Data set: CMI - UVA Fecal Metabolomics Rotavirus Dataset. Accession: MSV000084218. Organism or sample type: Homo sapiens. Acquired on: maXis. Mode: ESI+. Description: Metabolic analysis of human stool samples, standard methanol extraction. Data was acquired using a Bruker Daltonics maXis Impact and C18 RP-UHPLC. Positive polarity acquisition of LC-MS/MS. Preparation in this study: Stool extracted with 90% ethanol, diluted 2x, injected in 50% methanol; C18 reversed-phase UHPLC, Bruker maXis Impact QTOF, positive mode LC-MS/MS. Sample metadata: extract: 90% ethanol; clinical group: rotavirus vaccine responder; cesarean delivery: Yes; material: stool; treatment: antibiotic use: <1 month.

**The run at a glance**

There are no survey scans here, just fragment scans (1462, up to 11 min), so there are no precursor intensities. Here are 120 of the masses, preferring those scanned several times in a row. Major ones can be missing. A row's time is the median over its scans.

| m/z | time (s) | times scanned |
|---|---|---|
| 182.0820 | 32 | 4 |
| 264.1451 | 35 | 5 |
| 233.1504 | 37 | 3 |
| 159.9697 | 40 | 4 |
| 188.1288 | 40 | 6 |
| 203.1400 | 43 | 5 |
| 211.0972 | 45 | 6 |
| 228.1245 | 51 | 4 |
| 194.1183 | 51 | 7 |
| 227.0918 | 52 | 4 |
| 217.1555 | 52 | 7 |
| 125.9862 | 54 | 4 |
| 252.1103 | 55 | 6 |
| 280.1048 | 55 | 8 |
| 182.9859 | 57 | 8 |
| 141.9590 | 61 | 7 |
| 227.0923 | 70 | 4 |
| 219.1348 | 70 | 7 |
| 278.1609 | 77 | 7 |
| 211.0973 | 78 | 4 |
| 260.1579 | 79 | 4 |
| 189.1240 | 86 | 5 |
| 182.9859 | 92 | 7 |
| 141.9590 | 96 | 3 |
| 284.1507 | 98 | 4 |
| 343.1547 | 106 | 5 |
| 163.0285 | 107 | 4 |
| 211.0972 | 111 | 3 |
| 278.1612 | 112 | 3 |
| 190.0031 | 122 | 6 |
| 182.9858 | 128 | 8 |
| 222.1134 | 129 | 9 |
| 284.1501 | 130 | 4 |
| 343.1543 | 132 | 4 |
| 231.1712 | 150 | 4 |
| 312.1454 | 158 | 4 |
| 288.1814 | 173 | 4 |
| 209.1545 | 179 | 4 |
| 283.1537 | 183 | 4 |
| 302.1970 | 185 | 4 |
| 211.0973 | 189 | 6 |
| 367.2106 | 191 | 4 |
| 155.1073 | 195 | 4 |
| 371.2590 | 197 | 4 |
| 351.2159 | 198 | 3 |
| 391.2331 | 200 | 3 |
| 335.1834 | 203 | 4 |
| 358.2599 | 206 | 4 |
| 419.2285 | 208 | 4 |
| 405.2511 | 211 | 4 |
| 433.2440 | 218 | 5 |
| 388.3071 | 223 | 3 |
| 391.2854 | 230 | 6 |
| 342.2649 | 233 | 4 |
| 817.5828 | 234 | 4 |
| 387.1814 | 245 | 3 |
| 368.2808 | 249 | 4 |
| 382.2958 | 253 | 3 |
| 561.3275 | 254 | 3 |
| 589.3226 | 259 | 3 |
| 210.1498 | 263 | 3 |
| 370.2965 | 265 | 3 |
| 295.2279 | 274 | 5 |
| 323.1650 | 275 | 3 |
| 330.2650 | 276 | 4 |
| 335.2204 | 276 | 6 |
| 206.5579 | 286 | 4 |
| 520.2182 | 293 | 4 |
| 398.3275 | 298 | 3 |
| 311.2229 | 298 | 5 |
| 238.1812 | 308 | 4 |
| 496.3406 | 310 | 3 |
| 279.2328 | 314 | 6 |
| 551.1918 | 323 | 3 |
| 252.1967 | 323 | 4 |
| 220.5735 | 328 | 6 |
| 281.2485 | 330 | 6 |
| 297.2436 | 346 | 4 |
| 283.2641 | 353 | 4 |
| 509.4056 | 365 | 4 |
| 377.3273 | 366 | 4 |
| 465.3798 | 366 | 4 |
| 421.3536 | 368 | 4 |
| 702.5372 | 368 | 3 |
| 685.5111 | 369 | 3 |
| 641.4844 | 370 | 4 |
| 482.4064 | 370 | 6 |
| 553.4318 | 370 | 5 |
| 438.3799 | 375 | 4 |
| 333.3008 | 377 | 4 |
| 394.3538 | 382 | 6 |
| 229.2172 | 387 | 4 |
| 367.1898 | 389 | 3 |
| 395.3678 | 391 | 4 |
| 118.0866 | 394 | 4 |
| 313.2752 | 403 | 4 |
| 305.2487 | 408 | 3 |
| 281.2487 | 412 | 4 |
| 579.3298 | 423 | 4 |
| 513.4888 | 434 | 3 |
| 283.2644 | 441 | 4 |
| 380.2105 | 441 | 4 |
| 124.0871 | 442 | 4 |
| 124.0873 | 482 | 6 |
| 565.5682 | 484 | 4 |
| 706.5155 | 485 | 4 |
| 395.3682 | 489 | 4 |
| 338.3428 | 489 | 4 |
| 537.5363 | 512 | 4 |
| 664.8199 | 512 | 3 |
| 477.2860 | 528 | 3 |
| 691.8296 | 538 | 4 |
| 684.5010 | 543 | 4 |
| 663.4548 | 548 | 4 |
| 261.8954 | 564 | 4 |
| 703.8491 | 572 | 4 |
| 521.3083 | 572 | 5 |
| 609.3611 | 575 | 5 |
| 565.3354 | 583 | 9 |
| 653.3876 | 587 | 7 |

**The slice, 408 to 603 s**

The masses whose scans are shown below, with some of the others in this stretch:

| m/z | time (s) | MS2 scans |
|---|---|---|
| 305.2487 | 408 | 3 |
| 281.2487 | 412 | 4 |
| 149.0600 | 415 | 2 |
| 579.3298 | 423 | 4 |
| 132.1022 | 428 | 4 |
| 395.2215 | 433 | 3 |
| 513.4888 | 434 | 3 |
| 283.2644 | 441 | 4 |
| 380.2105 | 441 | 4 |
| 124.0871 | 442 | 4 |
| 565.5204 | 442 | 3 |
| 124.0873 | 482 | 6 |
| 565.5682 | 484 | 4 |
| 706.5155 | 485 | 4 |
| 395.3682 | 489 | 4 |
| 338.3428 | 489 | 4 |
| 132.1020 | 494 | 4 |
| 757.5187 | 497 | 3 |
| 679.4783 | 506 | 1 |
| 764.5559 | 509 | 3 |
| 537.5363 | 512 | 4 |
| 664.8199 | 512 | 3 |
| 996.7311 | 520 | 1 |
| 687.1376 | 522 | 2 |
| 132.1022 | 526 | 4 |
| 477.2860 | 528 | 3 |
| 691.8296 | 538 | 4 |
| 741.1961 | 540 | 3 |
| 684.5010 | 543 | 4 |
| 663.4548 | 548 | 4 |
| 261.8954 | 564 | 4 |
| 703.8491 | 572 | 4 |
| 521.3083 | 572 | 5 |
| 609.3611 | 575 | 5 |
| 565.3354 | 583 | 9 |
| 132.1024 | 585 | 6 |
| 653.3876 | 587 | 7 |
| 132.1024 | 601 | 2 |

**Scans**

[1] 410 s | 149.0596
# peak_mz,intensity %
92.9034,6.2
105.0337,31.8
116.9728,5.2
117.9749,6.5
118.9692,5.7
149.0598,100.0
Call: Tentative composition C9H9O2+.
Peaks: 105.0337 = C7H5O+ loss of C2H4O | 149.0598 = C9H9O2+ (precursor)
Possible structures for C9H8O2 [M+H]+ (probability): Cinnamic acid, O=C(O)C=Cc1ccccc1, p=0.48 | something else, p=0.52

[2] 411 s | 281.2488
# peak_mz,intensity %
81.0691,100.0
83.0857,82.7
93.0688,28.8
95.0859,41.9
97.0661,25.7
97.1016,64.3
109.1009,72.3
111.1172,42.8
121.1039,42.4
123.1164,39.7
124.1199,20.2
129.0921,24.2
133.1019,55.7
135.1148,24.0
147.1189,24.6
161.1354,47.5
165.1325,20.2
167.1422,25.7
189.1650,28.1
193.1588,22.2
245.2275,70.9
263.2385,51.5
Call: Ion formula C18H33O2+; adduct and structure open.
Peaks: 81.0691 = C6H9+ | 83.0857 = C6H11+ loss of C12H22O2 | 95.0859 = C7H11+ loss of C11H22O2 | 97.1016 = C7H13+ loss of C11H20O2 | 109.1009 = C8H13+ loss of C10H20O2 | 111.1172 = C8H15+ loss of C10H18O2 | 123.1164 = C9H15+ loss of C9H18O2 | 129.0921 = C7H13O2+ loss of C11H20 | 133.1019 = C10H13+ | 193.1588 = C13H21O+ loss of C5H12O | 245.2275 = C18H29+ loss of 2 H2O | 263.2385 = C18H31O+ loss of H2O

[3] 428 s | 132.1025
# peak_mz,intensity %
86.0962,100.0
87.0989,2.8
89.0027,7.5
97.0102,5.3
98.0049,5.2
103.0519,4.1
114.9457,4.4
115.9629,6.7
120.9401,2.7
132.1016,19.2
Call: Likely formula C6H13NO2 ([M+H]+, ion C6H14NO2+).
Peaks: 86.0962 = C5H12N+ loss of CH2O2 | 132.1016 = C6H14NO2+ (precursor)
Possible structures for C6H13NO2 [M+H]+ (probability): Leucine, CC(C)CC(N)C(=O)O, p=0.13 | Isoleucine, CCC(C)C(N)C(=O)O, p=0.06 | Norleucine, CCCCC(N)C(=O)O, p=0.04 | something else, p=0.77

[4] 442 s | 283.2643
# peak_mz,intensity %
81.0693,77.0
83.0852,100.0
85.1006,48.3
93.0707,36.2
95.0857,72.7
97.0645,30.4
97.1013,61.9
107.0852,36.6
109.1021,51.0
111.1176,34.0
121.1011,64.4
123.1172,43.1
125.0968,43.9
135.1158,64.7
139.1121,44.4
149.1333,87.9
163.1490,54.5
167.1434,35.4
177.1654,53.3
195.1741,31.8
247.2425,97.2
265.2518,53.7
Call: Ion formula C18H35O2+; adduct and structure open. Possibly formed in the source.
Peaks: 81.0693 = C6H9+ | 83.0852 = C6H11+ | 85.1006 = C6H13+ loss of C12H22O2 | 93.0707 = C7H9+ | 95.0857 = C7H11+ loss of C11H24O2 | 97.0645 = C6H9O+ loss of C12H26O | 97.1013 = C7H13+ loss of C11H22O2 | 107.0852 = C8H11+ | 109.1021 = C8H13+ loss of C10H22O2 | 111.1176 = C8H15+ loss of C10H20O2 | 121.1011 = C9H13+ | 123.1172 = C9H15+ loss of C9H20O2 | 125.0968 = C8H13O+ loss of C10H22O | 139.1121 = C9H15O+ loss of C9H20O | 149.1333 = C11H17+ | 167.1434 = C11H19O+ loss of C7H16O | 195.1741 = C13H23O+ loss of C5H12O | 247.2425 = C18H31+ loss of 2 H2O

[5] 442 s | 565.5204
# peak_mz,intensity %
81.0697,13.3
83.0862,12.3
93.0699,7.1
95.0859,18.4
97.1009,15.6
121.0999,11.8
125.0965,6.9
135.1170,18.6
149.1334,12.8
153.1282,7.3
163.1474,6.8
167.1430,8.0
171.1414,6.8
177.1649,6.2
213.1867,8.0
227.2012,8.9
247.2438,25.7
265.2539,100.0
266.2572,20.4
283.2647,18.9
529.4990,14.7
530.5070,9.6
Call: Ion formula C36H69O4+; adduct and structure open.
Peaks: 81.0697 = C6H9+ | 83.0862 = C6H11+ | 93.0699 = C7H9+ | 95.0859 = C7H11+ | 97.1009 = C7H13+ | 125.0965 = C8H13O+ | 135.1170 = C10H15+ | 149.1334 = C11H17+ | 153.1282 = C10H17O+ | 167.1430 = C11H19O+ | 177.1649 = C13H21+ | 227.2012 = C14H27O2+ | 265.2539 = C18H33O+ | 283.2647 = C18H35O2+ | 529.4990 = C36H65O2+ loss of 2 H2O

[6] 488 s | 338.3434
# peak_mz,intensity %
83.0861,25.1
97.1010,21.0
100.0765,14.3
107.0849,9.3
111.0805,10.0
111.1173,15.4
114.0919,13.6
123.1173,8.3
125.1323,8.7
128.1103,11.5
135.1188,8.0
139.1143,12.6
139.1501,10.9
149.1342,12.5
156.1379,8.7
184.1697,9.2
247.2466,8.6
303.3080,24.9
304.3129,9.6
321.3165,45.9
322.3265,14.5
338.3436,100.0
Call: Likely formula C22H43NO ([M+H]+, ion C22H44NO+). Likely class: Fatty Acyls.
Peaks: 83.0861 = C6H11+ | 97.1010 = C7H13+ | 100.0765 = C5H10NO+ | 107.0849 = C8H11+ | 111.0805 = C7H11O+ | 111.1173 = C8H15+ | 114.0919 = C6H12NO+ | 123.1173 = C9H15+ | 125.1323 = C9H17+ | 156.1379 = C9H18NO+ loss of C13H26 | 184.1697 = C11H22NO+ loss of C11H22 | 321.3165 = C22H41O+ loss of NH3 | 338.3436 = C22H44NO+ (precursor)

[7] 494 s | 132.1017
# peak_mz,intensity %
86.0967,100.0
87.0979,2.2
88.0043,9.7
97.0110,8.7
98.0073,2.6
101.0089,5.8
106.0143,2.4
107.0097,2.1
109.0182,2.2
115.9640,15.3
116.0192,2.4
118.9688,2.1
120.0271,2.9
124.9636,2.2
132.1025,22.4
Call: [M+H]+ of C6H13NO2; a weak lead is Leucine, CC(C)CC(N)C(=O)O or something close to it.
Peaks: 86.0967 = C5H12N+ loss of CH2O2 | 132.1025 = C6H14NO2+ (precursor)

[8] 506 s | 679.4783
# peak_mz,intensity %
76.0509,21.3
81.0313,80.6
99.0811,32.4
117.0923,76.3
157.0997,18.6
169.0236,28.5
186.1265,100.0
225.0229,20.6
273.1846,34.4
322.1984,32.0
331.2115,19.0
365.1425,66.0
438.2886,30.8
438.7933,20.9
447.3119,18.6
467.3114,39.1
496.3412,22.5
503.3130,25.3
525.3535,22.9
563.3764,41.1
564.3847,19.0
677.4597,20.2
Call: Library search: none. No confident formula. Small ions: 99.0811 C6H11O+.

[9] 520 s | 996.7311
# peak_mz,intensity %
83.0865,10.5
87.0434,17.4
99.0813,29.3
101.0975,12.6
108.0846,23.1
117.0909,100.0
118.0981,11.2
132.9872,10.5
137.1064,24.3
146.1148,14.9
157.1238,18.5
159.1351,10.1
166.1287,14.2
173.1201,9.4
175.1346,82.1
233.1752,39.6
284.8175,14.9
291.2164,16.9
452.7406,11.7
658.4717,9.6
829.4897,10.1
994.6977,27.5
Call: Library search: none. No confident formula. Small ions: 118.0981 C4H12N3O+, 99.0813 C6H11O+.

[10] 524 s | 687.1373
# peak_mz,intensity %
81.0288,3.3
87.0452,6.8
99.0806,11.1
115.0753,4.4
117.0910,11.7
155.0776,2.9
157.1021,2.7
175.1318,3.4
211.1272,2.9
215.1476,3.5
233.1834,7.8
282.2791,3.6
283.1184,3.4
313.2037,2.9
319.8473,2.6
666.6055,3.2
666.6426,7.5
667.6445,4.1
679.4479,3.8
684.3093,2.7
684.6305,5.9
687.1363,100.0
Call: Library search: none. No confident formula. Small ions: 157.1021 C12H13+, 117.0910 C6H13O2+, 115.0753 C6H11O2+, 99.0806 C6H11O+.

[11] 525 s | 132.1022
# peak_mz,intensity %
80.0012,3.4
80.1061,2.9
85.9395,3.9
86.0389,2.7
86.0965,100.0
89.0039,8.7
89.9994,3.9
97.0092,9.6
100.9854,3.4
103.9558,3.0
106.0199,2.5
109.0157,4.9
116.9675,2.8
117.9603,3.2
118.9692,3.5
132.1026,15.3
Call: Likely formula C6H13NO2 ([M+H]+, ion C6H14NO2+).
Peaks: 86.0965 = C5H12N+ loss of CH2O2 | 132.1026 = C6H14NO2+ (precursor)
Possible structures for C6H13NO2 [M+H]+ (probability): Leucine, CC(C)CC(N)C(=O)O, p=0.50 | Isoleucine, CCC(C)C(N)C(=O)O, p=0.07 | something else, p=0.43

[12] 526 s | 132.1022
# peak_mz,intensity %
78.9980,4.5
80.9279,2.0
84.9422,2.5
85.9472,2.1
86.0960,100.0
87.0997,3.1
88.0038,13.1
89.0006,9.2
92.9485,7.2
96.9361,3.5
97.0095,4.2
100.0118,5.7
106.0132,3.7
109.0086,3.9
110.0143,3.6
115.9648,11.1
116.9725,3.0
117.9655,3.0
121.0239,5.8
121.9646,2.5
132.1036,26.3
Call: Likely formula C6H13NO2 ([M+H]+, ion C6H14NO2+).
Peaks: 86.0960 = C5H12N+ loss of CH2O2 | 132.1036 = C6H14NO2+ (precursor)
Possible structures for C6H13NO2 [M+H]+ (probability): Leucine, CC(C)CC(N)C(=O)O, p=0.13 | Isoleucine, CCC(C)C(N)C(=O)O, p=0.06 | Norleucine, CCCCC(N)C(=O)O, p=0.04 | something else, p=0.77

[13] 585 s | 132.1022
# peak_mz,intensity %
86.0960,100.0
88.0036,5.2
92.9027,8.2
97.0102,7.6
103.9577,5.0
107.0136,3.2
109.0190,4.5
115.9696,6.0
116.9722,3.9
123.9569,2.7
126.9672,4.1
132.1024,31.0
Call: Likely formula C6H13NO2 ([M+H]+, ion C6H14NO2+).
Peaks: 86.0960 = C5H12N+ loss of CH2O2 | 132.1024 = C6H14NO2+ (precursor)
Possible structures for C6H13NO2 [M+H]+ (probability): Leucine, CC(C)CC(N)C(=O)O, p=0.13 | Isoleucine, CCC(C)C(N)C(=O)O, p=0.06 | Norleucine, CCCCC(N)C(=O)O, p=0.04 | something else, p=0.77

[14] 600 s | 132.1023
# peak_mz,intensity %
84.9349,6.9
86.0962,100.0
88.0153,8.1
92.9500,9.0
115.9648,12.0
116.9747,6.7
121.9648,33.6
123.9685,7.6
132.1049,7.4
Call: Likely formula C6H13NO2 ([M+H]+, ion C6H14NO2+). Likely class: Carboxylic acids and derivatives.
Peaks: 86.0962 = C5H12N+ loss of CH2O2
Possible structures for C6H13NO2 [M+H]+ (probability): Isoleucine, CCC(C)C(N)C(=O)O, p=0.20 | Leucine, CC(C)CC(N)C(=O)O, p=0.05 | something else, p=0.75

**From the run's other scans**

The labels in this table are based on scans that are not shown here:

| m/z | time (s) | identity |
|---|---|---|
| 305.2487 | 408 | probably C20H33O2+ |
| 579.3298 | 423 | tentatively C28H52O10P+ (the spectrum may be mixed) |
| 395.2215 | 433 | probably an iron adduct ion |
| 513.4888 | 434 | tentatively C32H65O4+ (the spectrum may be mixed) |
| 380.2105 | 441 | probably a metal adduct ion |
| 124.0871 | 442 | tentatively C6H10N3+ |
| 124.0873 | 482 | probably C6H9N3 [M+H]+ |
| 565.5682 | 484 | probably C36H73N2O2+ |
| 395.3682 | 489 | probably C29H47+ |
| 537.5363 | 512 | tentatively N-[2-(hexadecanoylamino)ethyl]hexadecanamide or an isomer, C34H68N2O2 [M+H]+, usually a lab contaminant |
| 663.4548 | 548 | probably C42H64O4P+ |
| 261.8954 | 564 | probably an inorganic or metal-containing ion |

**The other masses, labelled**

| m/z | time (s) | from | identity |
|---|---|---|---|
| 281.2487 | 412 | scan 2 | C18H33O2+ |
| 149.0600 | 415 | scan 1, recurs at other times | tentatively C9H9O2+ (perhaps background, or a peak's tail) |
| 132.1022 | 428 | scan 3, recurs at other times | probably C6H13NO2 [M+H]+ (perhaps background, or a peak's tail) |
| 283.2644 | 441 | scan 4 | C18H35O2+ |
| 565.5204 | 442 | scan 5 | C36H69O4+ |
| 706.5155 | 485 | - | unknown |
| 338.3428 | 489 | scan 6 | probably C22H43NO [M+H]+ |
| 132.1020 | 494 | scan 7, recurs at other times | tentatively Leucine or an isomer, C6H13NO2 [M+H]+ (perhaps background, or a peak's tail) |
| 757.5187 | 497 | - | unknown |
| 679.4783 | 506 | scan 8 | unknown |
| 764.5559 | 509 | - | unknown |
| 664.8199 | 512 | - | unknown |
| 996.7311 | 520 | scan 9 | unknown |
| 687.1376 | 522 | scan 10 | unknown |
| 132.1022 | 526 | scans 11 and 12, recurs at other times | probably C6H13NO2 [M+H]+ (perhaps background, or a peak's tail) |
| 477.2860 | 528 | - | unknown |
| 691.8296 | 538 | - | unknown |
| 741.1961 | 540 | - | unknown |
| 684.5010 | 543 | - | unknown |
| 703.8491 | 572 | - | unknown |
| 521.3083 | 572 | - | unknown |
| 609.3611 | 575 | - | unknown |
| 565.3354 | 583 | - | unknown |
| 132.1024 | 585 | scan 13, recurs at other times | probably C6H13NO2 [M+H]+ (perhaps background, or a peak's tail) |
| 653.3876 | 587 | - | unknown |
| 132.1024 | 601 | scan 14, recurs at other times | probably C6H13NO2 [M+H]+ (perhaps background, or a peak's tail) |